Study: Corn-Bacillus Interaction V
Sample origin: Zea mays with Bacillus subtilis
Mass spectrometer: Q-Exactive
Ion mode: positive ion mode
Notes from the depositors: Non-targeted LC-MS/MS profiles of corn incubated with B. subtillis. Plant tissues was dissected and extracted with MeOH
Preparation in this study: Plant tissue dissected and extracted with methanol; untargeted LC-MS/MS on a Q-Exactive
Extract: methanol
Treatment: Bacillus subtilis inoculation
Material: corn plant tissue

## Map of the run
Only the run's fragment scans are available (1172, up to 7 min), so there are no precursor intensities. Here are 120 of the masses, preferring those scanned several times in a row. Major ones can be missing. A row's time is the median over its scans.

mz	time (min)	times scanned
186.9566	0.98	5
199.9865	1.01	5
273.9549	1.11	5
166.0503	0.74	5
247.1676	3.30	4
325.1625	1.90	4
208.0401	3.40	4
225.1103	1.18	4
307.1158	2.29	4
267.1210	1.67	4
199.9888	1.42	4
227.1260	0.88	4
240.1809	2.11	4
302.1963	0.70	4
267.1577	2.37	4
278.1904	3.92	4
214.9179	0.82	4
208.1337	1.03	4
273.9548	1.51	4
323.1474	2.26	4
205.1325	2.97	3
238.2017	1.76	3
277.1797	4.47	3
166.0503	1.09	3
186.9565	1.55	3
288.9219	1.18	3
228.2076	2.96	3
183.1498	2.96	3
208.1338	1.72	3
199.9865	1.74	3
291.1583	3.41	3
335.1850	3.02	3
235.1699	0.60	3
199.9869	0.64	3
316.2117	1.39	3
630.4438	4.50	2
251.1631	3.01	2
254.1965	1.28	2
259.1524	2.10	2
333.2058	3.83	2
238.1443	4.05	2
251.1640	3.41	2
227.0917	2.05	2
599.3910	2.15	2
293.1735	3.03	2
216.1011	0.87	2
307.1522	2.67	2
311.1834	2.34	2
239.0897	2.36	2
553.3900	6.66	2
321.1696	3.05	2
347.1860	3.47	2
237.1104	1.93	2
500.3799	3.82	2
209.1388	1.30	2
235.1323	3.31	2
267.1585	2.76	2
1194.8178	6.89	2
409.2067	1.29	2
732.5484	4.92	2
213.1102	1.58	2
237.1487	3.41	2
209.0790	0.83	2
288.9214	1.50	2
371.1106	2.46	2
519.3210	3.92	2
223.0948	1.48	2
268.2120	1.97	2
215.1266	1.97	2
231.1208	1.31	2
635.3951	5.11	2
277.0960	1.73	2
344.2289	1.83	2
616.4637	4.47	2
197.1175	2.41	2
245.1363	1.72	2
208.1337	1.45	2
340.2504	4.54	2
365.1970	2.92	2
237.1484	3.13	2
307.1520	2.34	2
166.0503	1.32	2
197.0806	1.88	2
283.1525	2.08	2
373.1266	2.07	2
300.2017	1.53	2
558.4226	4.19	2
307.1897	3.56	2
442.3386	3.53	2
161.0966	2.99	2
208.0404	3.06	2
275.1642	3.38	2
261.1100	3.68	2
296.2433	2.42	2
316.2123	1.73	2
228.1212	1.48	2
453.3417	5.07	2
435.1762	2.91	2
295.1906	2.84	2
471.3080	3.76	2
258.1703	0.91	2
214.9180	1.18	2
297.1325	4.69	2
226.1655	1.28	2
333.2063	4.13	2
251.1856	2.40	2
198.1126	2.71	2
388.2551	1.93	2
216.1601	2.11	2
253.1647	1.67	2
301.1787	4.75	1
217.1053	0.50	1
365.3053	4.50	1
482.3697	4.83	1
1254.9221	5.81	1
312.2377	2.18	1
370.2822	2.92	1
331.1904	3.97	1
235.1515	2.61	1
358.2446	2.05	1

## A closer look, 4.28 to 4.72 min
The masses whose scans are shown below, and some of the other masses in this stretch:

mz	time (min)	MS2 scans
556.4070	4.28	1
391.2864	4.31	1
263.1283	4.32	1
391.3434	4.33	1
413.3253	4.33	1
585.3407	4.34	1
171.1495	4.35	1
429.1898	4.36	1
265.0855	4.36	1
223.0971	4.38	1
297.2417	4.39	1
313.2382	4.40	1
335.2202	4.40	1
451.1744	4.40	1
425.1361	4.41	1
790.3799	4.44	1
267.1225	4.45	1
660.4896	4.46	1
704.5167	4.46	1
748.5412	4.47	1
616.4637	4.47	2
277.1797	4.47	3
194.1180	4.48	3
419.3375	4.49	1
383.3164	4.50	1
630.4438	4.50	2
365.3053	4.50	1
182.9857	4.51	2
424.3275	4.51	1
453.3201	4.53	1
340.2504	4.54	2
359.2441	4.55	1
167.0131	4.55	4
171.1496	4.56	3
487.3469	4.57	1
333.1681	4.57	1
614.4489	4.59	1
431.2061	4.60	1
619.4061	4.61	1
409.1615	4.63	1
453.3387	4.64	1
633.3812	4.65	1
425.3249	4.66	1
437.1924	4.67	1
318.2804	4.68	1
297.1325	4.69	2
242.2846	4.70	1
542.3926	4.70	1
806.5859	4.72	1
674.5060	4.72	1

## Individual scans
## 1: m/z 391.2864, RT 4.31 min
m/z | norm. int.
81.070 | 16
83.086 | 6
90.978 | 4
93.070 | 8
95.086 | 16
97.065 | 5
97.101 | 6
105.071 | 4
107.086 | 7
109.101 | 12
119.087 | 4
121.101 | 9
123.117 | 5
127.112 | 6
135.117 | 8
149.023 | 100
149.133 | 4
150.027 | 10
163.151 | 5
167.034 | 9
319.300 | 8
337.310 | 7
Ion C24H39O4+, likely [M+H]+ of C24H38O4; structure open.
Peaks:
319.300: C22H39O+ (C2O3 lost)
167.034: C8H7O4+
149.023: C8H5O3+
135.117: C10H15+
127.112: C8H15O+
123.117: C9H15+
121.101: C9H13+
109.101: C8H13+
107.086: C8H11+
97.101: C7H13+
97.065: C6H9O+
95.086: C7H11+
93.070: C7H9+
83.086: C6H11+
81.070: C6H9+

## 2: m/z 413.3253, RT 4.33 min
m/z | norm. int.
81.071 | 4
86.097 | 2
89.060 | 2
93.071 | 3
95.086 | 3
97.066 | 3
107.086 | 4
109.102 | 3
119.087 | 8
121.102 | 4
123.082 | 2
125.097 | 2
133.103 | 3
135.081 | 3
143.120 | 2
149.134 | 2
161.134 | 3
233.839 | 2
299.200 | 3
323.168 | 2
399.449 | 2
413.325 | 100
Fragments with one fitting formula: 107.086 C8H11+, 97.066 C6H9O+, 95.086 C7H11+, 89.060 C4H9O2+, 86.097 C5H12N+, 81.071 C6H9+. No confident formula. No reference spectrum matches.

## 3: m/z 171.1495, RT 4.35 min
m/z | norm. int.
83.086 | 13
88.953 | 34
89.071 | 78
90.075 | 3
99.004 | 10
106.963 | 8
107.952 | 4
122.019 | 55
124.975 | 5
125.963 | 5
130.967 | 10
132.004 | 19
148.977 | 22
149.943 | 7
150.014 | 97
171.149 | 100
Ion formula probably C9H19N2O+. The call may need more than this one scan. Some main peaks are unassigned, so the spectrum may be mixed.

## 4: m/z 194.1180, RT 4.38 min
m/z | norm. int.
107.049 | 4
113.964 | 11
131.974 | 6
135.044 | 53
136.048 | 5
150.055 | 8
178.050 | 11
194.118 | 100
Ion C11H16NO2+, likely [M+H]+ of C11H15NO2; structure open.
Peaks:
194.118: precursor
150.055: C8H8NO2+ (C3H8 lost)
135.044: C8H7O2+ (C3H9N lost)
107.049: C7H7O+ (C4H9NO lost)

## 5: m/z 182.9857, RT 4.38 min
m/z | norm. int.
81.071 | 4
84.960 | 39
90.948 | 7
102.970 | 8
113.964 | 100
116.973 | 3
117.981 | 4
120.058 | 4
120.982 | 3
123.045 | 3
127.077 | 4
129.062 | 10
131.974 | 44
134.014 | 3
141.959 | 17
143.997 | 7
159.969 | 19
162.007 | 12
Likely inorganic or metal-containing ion.

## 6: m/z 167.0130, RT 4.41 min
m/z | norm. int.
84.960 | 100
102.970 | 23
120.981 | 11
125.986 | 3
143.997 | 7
Probably not a sample metabolite as such: calcium adduct ion, CaC5H7N2O2+.

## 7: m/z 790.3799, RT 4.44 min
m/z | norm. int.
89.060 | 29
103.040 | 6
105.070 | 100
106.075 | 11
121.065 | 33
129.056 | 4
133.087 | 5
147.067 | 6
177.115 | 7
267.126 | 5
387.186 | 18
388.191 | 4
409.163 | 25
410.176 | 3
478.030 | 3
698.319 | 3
Ion C44H56NO12+, likely [2M+NH4]+ of C22H26O6; structure open. Another ion of the same compound would help confirm this.
Peaks:
387.186: C15H31O11+
121.065: C8H9O+
105.070: C8H9+
103.040: C4H7O3+

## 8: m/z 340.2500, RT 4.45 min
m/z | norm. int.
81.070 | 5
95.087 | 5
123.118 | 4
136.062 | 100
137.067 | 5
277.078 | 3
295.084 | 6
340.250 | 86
Fragments with one fitting formula: 136.062 C5H6N5+, 81.070 C6H9+. No confident formula. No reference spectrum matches.

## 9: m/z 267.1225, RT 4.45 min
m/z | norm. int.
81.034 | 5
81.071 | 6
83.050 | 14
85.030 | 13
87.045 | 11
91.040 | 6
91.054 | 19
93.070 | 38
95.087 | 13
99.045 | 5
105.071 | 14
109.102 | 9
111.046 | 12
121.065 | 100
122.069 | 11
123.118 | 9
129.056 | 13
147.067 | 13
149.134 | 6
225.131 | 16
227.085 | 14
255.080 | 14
Composition C14H19O5+; not identified further. A better scan would help confirm this.
Peaks:
123.118: C9H15+ (C5H4O5 lost)
121.065: C8H9O+ (C6H10O4 lost)
109.102: C8H13+ (C6H6O5 lost)
105.071: C8H9+ (C6H10O5 lost)
99.045: C5H7O2+ (C9H12O3 lost)
93.070: C7H9+ (C7H10O5 lost)
91.054: C7H7+ (C7H12O5 lost)
91.040: C3H7O3+ (C11H12O2 lost)
87.045: C4H7O2+ (C10H12O3 lost)
83.050: C5H7O+ (C9H12O4 lost)
81.071: C6H9+ (C8H10O5 lost)
81.034: C5H5O+ (C9H14O4 lost)

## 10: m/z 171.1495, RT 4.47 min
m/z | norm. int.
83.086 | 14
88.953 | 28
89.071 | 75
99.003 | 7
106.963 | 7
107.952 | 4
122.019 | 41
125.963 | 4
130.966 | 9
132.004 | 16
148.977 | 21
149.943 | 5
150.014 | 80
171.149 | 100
Ion formula probably C9H19N2O+. The call may need more than this one scan.

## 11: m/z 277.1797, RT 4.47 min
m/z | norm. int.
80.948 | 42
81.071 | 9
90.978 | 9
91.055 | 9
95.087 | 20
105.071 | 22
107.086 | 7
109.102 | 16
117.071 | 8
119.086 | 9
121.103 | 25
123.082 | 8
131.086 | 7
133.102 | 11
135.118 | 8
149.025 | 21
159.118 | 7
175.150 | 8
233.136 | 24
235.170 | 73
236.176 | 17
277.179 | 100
Composition C17H25O3+; not identified further. A better scan would help confirm this.
Peaks:
277.179: precursor
236.176: C15H24O2+•
235.170: C15H23O2+ (C2H2O lost)
133.102: C10H13+ (C7H12O3 lost)
131.086: C10H11+ (C7H14O3 lost)
119.086: C9H11+ (C8H14O3 lost)
117.071: C9H9+ (C8H16O3 lost)
109.102: C8H13+ (C9H12O3 lost)
107.086: C8H11+ (C9H14O3 lost)
95.087: C7H11+ (C10H14O3 lost)
91.055: C7H7+ (C10H18O3 lost)
81.071: C6H9+ (C11H16O3 lost)
Ranked candidates for C17H24O3 [M+H]+:
11% Onchidal, C=C1CCCC(C)(C)C1CC=C(C=O)C=COC(C)=O
5% (3-formyl-7,11-dimethyldodeca-1,3,6,10-tetraenyl) acetate, CC(=O)OC=CC(C=O)=CCC=C(C)CCC=C(C)C
4% CC(=O)OC=CC(C=O)=CCC1C(C)=CCCC1(C)C
80% not listed

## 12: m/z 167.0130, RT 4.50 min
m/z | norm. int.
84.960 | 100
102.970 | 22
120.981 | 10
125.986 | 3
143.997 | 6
Probably not a sample metabolite as such: calcium adduct ion, CaC5H7N2O2+.

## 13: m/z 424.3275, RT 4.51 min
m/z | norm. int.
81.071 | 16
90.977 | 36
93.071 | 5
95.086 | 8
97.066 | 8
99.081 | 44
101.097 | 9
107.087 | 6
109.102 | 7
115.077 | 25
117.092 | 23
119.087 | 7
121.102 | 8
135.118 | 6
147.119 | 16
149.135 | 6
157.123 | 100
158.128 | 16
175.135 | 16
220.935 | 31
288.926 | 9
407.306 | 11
Tentatively C=CCOCC(C)OCC(C)OCC(C)OCC(C)OCC(C)OCC(C)O (C21H42O7, [M+NH4]+).
Peaks:
175.135: C12H17N+•
157.123: C9H17O2+
121.102: C9H13+
109.102: C8H13+
107.087: C8H11+
101.097: C6H13O+
99.081: C6H11O+
97.066: C6H9O+
95.086: C7H11+
93.071: C7H9+
81.071: C6H9+
Ranked candidates for C21H42O7 [M+NH4]+:
63% C=CCOCC(C)OCC(C)OCC(C)OCC(C)OCC(C)OCC(C)O
37% not listed

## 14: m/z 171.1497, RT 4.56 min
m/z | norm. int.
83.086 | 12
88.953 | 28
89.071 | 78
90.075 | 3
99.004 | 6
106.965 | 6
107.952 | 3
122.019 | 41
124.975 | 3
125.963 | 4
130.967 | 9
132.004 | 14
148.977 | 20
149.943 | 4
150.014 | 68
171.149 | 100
Ion formula probably C9H19N2O+. The call may need more than this one scan.

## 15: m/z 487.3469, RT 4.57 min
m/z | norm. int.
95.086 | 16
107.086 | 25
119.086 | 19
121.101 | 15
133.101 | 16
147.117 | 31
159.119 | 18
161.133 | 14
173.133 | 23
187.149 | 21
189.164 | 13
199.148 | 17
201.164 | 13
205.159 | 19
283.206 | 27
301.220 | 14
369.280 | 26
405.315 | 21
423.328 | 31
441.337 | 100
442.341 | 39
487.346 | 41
Fragments with one fitting formula: 173.133 C13H17+, 161.133 C12H17+, 147.117 C11H15+, 133.101 C10H13+, 121.101 C9H13+, 119.086 C9H11+, 107.086 C8H11+, 95.086 C7H11+. No confident formula. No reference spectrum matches.

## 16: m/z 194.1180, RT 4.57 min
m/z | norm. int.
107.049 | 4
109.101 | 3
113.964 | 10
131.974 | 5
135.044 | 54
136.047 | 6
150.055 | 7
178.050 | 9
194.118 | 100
Ion C11H16NO2+, likely [M+H]+ of C11H15NO2; structure open.
Peaks:
194.118: precursor
150.055: C8H8NO2+ (C3H8 lost)
135.044: C8H7O2+ (C3H9N lost)
109.101: C8H13+ (C3H3NO2 lost)
107.049: C7H7O+ (C4H9NO lost)

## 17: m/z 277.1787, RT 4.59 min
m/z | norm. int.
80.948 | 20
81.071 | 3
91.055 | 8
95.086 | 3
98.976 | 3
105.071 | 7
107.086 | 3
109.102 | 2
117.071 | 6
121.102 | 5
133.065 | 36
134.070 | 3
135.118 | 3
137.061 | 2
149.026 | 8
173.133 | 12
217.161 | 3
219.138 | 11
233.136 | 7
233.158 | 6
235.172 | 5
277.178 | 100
Fragments with one fitting formula: 173.133 C13H17+, 121.102 C9H13+, 109.102 C8H13+, 107.086 C8H11+, 95.086 C7H11+, 81.071 C6H9+. No confident formula. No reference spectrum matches.

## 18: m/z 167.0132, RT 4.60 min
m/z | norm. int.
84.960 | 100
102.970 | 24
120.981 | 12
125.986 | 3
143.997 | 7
Likely inorganic or metal-containing ion.

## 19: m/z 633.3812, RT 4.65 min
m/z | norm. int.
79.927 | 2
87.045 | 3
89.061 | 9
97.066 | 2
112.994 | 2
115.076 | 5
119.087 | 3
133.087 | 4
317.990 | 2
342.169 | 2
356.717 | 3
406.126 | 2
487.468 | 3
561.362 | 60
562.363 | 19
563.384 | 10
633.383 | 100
Ion formula probably C30H58NaO12+.
Peaks:
633.383: precursor
115.076: C6H11O2+
89.061: C4H9O2+
87.045: C4H7O2+

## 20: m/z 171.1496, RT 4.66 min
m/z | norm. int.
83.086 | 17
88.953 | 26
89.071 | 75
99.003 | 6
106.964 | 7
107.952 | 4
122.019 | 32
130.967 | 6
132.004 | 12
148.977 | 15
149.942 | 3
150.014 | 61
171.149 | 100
Ion formula probably C9H19N2O+. The call may need more than this one scan.

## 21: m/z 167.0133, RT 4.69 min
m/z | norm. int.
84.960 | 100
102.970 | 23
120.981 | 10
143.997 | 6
Likely inorganic or metal-containing ion.

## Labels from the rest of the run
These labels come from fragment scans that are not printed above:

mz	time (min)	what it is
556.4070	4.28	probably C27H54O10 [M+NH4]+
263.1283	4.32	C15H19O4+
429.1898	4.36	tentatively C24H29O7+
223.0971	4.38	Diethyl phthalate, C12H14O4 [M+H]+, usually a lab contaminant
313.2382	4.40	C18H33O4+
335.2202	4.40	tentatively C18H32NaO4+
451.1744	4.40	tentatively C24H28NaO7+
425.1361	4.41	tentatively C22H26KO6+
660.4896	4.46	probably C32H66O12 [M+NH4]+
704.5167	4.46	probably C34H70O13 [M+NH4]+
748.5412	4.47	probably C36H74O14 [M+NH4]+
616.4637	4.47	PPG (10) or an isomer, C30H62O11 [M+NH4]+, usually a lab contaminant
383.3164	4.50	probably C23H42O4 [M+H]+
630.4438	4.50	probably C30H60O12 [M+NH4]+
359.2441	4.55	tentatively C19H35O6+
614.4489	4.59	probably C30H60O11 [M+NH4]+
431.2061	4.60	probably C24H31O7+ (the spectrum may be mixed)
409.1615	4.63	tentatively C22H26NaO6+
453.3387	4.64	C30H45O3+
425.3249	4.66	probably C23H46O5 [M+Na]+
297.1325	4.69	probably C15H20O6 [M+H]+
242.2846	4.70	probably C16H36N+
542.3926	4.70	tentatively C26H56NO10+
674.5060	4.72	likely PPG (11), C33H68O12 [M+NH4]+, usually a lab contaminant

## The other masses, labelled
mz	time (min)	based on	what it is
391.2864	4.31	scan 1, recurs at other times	probably C24H38O4 [M+H]+ (perhaps background, or a peak's tail)
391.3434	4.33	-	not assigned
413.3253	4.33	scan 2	not assigned
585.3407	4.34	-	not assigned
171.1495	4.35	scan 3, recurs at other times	tentatively C9H19N2O+ (the spectrum may be mixed) (perhaps background, or a peak's tail)
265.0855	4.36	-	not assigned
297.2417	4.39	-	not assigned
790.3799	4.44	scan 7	probably C22H26O6 [2M+NH4]+
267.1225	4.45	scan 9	probably C14H19O5+
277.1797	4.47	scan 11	probably C17H25O3+
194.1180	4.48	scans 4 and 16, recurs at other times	probably C11H15NO2 [M+H]+ (perhaps background, or a peak's tail)
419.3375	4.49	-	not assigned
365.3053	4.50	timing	probably [M+H-H2O]+ of the molecule that gives 383.3164 (C23H42O4)
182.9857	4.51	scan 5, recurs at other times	probably an inorganic or metal-containing ion (perhaps background, or a peak's tail)
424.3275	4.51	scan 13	tentatively C=CCOCC(C)OCC(C)OCC(C)OCC(C)OCC(C)OCC(C)O, C21H42O7 [M+NH4]+, usually a lab contaminant
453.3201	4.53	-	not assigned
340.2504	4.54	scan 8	not assigned
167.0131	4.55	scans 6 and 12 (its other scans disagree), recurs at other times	probably a calcium adduct ion (perhaps background, or a peak's tail)
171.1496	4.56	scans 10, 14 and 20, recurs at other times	tentatively C9H19N2O+ (perhaps background, or a peak's tail)
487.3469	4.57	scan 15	not assigned
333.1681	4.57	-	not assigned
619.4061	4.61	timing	probably [M+Na]+ of the molecule that gives 614.4489 (C30H60O11)
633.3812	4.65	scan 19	tentatively C30H58NaO12+
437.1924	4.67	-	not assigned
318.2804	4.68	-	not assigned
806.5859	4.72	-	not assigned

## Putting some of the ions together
- At 4.50 min, 2 masses probably come from one molecule, C23H42O4: 383.3164 [M+H]+ and 365.3053 [M+H-H2O]+.
- At 4.59 min, 2 masses probably come from one molecule, C30H60O11: 614.4489 [M+NH4]+ and 619.4061 [M+Na]+.